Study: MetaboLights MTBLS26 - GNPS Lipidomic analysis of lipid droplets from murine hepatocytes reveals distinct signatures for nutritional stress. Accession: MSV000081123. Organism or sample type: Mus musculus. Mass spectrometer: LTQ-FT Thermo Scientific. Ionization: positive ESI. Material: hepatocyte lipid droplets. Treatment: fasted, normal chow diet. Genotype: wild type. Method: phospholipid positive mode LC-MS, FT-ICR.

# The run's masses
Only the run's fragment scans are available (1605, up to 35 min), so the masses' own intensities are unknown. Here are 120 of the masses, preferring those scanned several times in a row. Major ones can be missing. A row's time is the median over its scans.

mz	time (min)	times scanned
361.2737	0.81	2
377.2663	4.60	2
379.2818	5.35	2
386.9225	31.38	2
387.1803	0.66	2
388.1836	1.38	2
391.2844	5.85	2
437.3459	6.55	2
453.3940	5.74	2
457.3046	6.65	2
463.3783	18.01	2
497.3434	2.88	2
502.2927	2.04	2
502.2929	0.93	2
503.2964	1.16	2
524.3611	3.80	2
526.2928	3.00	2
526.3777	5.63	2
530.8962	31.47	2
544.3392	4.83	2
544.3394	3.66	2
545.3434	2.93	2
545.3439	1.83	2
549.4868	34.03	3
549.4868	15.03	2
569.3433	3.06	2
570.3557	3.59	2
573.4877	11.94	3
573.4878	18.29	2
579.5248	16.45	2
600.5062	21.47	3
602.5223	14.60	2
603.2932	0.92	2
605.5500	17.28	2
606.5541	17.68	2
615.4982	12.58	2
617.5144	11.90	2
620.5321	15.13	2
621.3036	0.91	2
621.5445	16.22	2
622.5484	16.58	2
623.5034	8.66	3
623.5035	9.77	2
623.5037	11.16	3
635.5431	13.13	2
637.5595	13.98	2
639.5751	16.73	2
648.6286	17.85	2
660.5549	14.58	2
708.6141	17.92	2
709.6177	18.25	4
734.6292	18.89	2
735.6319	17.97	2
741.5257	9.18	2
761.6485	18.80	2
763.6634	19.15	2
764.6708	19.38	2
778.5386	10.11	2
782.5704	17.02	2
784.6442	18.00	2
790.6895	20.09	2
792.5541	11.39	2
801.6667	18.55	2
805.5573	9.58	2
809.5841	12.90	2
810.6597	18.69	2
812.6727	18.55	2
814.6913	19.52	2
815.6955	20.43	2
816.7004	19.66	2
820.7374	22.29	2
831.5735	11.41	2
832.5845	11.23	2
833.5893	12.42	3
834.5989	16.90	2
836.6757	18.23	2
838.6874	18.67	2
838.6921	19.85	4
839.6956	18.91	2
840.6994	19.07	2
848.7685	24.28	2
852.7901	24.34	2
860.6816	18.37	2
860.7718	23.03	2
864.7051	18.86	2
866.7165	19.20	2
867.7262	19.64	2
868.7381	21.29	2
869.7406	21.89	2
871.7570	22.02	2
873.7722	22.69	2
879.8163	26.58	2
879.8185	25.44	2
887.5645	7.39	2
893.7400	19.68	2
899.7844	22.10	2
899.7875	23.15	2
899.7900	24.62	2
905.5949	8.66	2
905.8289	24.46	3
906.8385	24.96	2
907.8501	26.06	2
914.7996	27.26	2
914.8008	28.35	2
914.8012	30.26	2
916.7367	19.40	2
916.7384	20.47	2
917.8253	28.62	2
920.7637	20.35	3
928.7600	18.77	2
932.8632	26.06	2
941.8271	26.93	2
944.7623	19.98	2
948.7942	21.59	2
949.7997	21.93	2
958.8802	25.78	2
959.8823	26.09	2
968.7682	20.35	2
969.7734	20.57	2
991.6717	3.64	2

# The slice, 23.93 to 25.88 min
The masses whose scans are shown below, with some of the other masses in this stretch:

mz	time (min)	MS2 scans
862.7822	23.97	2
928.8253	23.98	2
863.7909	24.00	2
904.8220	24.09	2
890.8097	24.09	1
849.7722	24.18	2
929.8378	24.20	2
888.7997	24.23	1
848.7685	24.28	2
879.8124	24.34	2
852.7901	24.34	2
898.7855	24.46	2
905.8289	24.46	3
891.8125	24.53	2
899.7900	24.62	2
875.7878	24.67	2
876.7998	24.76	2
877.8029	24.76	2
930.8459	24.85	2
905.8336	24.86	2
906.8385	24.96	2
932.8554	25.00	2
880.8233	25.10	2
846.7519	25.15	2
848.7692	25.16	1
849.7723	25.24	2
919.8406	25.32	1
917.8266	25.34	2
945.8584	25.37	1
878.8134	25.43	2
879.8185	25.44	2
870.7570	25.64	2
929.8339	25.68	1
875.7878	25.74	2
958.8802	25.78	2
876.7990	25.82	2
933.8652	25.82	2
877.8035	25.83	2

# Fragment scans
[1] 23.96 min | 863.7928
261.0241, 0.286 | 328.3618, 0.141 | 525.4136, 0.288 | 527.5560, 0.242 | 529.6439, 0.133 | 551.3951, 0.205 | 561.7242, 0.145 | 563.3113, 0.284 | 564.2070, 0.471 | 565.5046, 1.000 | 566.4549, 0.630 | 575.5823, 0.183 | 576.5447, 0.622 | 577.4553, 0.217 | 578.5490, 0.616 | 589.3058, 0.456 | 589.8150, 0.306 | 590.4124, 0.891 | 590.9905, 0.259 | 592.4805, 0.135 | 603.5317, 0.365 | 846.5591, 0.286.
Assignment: Tentative composition C54H104NO6+. What was isolated is the M+1 isotope of that ion.

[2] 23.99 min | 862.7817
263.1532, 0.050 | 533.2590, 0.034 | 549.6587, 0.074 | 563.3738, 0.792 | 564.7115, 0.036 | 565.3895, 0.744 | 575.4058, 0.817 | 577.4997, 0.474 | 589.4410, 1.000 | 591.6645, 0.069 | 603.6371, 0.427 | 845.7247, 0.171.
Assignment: Tentative composition C54H104NO6+. A better scan would help confirm this. Some main peaks are unassigned, so the spectrum may be mixed.

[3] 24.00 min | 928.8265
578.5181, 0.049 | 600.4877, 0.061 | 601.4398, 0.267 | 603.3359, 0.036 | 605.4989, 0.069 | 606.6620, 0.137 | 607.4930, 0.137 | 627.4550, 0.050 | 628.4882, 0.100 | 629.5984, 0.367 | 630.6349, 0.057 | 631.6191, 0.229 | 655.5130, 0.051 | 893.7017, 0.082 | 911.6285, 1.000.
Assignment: Tentative composition C59H108NO6+. What was isolated is the M+2 isotope of that ion.

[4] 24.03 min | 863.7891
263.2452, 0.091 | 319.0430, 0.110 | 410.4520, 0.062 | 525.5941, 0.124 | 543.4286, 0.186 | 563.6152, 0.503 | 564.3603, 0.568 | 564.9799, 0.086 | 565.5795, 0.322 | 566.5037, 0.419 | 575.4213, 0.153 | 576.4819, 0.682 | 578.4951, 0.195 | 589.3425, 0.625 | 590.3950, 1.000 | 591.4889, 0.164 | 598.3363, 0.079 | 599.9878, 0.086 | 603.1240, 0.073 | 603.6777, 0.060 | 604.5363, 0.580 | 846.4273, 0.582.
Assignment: Tentative composition C54H104NO6+. What was isolated is the M+1 isotope of that ion.

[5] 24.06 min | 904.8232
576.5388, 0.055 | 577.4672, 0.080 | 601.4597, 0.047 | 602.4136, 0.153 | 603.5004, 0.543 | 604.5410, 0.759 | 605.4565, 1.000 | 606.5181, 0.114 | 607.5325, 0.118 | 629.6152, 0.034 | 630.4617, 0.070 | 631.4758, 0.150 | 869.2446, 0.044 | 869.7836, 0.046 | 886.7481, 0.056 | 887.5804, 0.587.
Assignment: Tentative composition C57H108NO6+. What was isolated is the M+2 isotope of that ion.

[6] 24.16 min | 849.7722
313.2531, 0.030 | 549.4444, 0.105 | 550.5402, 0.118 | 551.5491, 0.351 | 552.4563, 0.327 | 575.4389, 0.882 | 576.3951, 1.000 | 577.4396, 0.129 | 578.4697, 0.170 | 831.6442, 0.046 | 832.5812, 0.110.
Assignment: Tentative composition C53H102NO6+. What was isolated is the M+1 isotope of that ion.

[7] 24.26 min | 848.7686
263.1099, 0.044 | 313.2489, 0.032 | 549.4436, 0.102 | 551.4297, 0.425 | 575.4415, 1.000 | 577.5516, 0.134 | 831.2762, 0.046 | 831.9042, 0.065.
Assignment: Tentative composition C53H102NO6+. A better scan would help confirm this. Some main peaks are unassigned, so the spectrum may be mixed.

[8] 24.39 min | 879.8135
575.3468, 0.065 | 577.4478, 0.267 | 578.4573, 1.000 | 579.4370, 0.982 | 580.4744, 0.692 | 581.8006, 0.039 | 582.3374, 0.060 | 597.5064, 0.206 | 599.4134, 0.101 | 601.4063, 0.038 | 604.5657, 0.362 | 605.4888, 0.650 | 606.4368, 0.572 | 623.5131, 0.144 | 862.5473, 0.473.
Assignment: Tentative composition C54H107N2O6+. This ion alone may not settle the call. Some main peaks are unassigned, so the spectrum may be mixed.

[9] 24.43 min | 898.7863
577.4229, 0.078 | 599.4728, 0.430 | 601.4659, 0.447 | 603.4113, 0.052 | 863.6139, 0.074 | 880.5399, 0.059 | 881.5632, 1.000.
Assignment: Tentative composition C57H104NO6+. Some main peaks are unassigned, so the spectrum may be mixed.

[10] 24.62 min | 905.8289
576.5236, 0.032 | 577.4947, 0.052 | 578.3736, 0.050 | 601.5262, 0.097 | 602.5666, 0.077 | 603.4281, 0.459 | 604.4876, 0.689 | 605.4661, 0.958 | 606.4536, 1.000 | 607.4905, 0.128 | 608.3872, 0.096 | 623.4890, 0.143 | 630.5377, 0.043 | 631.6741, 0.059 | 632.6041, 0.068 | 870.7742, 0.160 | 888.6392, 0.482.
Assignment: Tentative composition C57H110NO6+. What was isolated is the M+1 isotope of that ion.

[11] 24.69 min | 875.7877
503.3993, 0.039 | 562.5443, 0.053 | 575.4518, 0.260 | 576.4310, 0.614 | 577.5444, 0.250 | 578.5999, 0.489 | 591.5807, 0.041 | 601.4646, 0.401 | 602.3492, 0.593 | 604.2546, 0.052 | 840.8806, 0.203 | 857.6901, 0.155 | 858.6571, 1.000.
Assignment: Tentative composition C55H104NO6+. What was isolated is the M+1 isotope of that ion.

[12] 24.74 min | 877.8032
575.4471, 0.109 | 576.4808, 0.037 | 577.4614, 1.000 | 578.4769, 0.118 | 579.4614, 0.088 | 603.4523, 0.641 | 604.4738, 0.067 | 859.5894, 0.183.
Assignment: Tentative composition C55H106NO6+. What was isolated is the M+1 isotope of that ion.

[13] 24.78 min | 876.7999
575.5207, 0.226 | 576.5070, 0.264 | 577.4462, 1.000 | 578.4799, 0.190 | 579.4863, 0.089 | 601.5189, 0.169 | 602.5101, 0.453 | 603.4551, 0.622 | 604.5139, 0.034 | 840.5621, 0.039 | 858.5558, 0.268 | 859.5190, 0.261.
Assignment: Tentative composition C55H106NO6+. A better scan would help confirm this. Some main peaks are unassigned, so the spectrum may be mixed.

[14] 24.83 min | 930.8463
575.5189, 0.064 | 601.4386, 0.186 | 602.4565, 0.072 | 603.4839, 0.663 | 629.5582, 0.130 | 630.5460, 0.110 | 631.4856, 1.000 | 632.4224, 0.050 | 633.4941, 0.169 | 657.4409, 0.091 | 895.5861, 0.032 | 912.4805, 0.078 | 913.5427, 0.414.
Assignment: Tentative composition C59H112NO6+. Some main peaks are unassigned, so the spectrum may be mixed.

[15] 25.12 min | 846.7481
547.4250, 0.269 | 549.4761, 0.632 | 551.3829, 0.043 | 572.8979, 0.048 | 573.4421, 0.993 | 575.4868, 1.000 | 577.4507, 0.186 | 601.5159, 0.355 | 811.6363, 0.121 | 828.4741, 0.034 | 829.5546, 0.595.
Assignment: Tentative composition C53H100NO6+. (p = 0.57).
Assigned peaks: 577.4507: C35H61O6+; 601.5159: C39H69O4+

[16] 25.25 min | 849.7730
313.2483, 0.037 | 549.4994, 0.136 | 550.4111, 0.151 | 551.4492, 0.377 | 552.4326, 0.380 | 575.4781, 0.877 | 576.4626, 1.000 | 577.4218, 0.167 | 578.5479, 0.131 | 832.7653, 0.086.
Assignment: Tentative composition C57H101O4+. Some main peaks are unassigned, so the spectrum may be mixed.

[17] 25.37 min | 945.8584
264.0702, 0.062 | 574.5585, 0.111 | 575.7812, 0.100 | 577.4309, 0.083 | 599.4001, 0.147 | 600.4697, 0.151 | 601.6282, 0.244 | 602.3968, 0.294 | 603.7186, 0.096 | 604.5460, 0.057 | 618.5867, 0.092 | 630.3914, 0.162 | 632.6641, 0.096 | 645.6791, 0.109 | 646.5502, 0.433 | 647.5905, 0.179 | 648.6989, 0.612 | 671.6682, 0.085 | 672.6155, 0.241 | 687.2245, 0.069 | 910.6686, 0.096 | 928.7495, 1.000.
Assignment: Tentative composition C59H113N2O6+. This ion alone may not settle the call. (p = 0.61).
Assigned peaks: 574.5585: C38H72NO2+; 601.6282: C42H81O+; 604.5460: C35H74NO6+; 618.5867: C40H76NO3+; 647.5905: C37H79N2O6+; 648.6989: C44H90NO+; 672.6155: C40H82NO6+

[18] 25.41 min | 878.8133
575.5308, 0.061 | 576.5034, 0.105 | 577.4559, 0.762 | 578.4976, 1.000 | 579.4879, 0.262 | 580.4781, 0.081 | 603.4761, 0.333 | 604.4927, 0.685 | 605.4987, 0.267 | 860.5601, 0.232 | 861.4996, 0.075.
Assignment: Ion formula C55H108NO6+; adduct and structure open. Some main peaks are unassigned, so the spectrum may be mixed.

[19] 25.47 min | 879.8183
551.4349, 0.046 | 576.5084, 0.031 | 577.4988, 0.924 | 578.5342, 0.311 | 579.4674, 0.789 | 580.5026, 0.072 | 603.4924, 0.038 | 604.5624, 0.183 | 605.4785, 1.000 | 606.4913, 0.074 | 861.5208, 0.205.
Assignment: Tentative composition C55H108NO6+. What was isolated is the M+1 isotope of that ion.

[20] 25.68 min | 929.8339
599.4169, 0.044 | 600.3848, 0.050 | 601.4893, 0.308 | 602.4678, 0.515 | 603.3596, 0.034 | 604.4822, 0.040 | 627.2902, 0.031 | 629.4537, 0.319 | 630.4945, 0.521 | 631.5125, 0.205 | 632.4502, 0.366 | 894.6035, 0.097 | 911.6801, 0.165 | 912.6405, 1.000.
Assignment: Tentative composition C59H110NO6+. What was isolated is the M+1 isotope of that ion.

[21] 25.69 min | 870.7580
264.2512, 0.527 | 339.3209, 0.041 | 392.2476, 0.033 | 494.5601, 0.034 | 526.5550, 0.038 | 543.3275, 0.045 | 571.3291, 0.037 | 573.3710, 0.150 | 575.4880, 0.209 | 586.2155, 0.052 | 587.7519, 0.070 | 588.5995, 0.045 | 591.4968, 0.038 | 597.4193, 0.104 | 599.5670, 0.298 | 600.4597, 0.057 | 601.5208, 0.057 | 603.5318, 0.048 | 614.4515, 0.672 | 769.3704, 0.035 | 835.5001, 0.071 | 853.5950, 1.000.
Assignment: Tentative composition C55H100NO6+. Some main peaks are unassigned, so the spectrum may be mixed.

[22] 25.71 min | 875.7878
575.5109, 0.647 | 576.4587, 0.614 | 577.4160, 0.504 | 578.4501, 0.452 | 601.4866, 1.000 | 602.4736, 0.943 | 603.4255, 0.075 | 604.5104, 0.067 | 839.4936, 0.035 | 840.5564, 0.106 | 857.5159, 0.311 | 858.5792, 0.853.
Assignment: Tentative composition C55H104NO6+. What was isolated is the M+1 isotope of that ion.

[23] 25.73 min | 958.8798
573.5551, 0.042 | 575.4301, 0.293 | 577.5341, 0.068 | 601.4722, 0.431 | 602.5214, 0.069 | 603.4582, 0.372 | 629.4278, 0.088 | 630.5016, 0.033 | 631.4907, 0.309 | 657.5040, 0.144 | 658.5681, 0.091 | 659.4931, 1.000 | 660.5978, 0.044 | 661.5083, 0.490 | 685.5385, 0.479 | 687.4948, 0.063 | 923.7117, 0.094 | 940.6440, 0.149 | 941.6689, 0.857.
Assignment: Tentative composition C61H116NO6+. Some main peaks are unassigned, so the spectrum may be mixed.

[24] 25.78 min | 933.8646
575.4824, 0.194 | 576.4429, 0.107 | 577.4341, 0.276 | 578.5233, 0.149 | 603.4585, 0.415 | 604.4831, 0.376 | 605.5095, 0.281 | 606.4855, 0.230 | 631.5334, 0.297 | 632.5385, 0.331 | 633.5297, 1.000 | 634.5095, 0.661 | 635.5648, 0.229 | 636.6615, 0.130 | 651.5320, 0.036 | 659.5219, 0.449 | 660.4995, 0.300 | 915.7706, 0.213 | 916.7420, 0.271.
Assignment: Tentative composition C59H114NO6+. What was isolated is the M+1 isotope of that ion.

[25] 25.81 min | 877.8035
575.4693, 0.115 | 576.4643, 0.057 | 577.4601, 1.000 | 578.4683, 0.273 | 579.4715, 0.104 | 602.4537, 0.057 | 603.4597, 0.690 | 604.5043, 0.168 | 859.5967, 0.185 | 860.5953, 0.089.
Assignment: Tentative composition C55H106NO6+. What was isolated is the M+1 isotope of that ion.

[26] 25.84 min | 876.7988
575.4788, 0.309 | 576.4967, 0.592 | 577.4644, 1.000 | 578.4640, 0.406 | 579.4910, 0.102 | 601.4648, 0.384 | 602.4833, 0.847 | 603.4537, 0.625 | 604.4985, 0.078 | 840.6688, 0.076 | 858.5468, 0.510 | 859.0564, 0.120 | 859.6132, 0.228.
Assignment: Tentative composition C55H106NO6+. A better scan would help confirm this. Some main peaks are unassigned, so the spectrum may be mixed.

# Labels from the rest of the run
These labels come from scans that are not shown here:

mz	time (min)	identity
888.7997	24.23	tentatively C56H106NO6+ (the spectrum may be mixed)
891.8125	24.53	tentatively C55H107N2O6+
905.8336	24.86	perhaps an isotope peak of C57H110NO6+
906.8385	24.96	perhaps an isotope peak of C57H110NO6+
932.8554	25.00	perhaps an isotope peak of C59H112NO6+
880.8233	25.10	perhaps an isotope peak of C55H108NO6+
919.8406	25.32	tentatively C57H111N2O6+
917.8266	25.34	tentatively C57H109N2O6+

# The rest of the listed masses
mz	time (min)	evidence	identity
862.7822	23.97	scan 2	tentatively C54H104NO6+ (the spectrum may be mixed)
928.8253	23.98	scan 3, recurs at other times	perhaps an isotope peak of C59H108NO6+ (perhaps background, or a peak's tail)
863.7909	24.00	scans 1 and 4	perhaps an isotope peak of C54H104NO6+
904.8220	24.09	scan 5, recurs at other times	perhaps an isotope peak of C57H108NO6+ (perhaps background, or a peak's tail)
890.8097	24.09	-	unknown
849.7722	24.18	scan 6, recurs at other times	perhaps an isotope peak of C53H102NO6+ (perhaps background, or a peak's tail)
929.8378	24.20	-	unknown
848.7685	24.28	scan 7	tentatively C53H102NO6+ (the spectrum may be mixed)
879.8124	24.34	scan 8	tentatively C54H107N2O6+ (the spectrum may be mixed)
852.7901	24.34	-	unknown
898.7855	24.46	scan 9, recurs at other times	tentatively C57H104NO6+ (the spectrum may be mixed) (perhaps background, or a peak's tail)
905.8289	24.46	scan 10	perhaps an isotope peak of C57H110NO6+
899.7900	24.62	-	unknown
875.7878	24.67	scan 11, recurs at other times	perhaps an isotope peak of C55H104NO6+ (perhaps background, or a peak's tail)
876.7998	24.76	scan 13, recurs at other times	tentatively C55H106NO6+ (the spectrum may be mixed) (perhaps background, or a peak's tail)
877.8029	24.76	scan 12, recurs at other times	perhaps an isotope peak of C55H106NO6+ (perhaps background, or a peak's tail)
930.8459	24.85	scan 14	tentatively C59H112NO6+ (the spectrum may be mixed)
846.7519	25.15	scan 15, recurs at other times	tentatively C53H100NO6+ (perhaps background, or a peak's tail)
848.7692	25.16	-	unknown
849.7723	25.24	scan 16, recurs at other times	tentatively C57H101O4+ (the spectrum may be mixed) (perhaps background, or a peak's tail)
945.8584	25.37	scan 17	tentatively C59H113N2O6+
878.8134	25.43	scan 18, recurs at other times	probably C55H108NO6+ (the spectrum may be mixed) (perhaps background, or a peak's tail)
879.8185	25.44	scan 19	perhaps an isotope peak of C55H108NO6+
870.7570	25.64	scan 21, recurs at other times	tentatively C55H100NO6+ (the spectrum may be mixed) (perhaps background, or a peak's tail)
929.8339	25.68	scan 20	perhaps an isotope peak of C59H110NO6+
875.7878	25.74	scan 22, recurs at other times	perhaps an isotope peak of C55H104NO6+ (perhaps background, or a peak's tail)
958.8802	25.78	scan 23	tentatively C61H116NO6+ (the spectrum may be mixed)
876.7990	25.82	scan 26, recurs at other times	tentatively C55H106NO6+ (the spectrum may be mixed) (perhaps background, or a peak's tail)
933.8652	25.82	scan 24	perhaps an isotope peak of C59H114NO6+
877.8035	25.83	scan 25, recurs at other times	perhaps an isotope peak of C55H106NO6+ (perhaps background, or a peak's tail)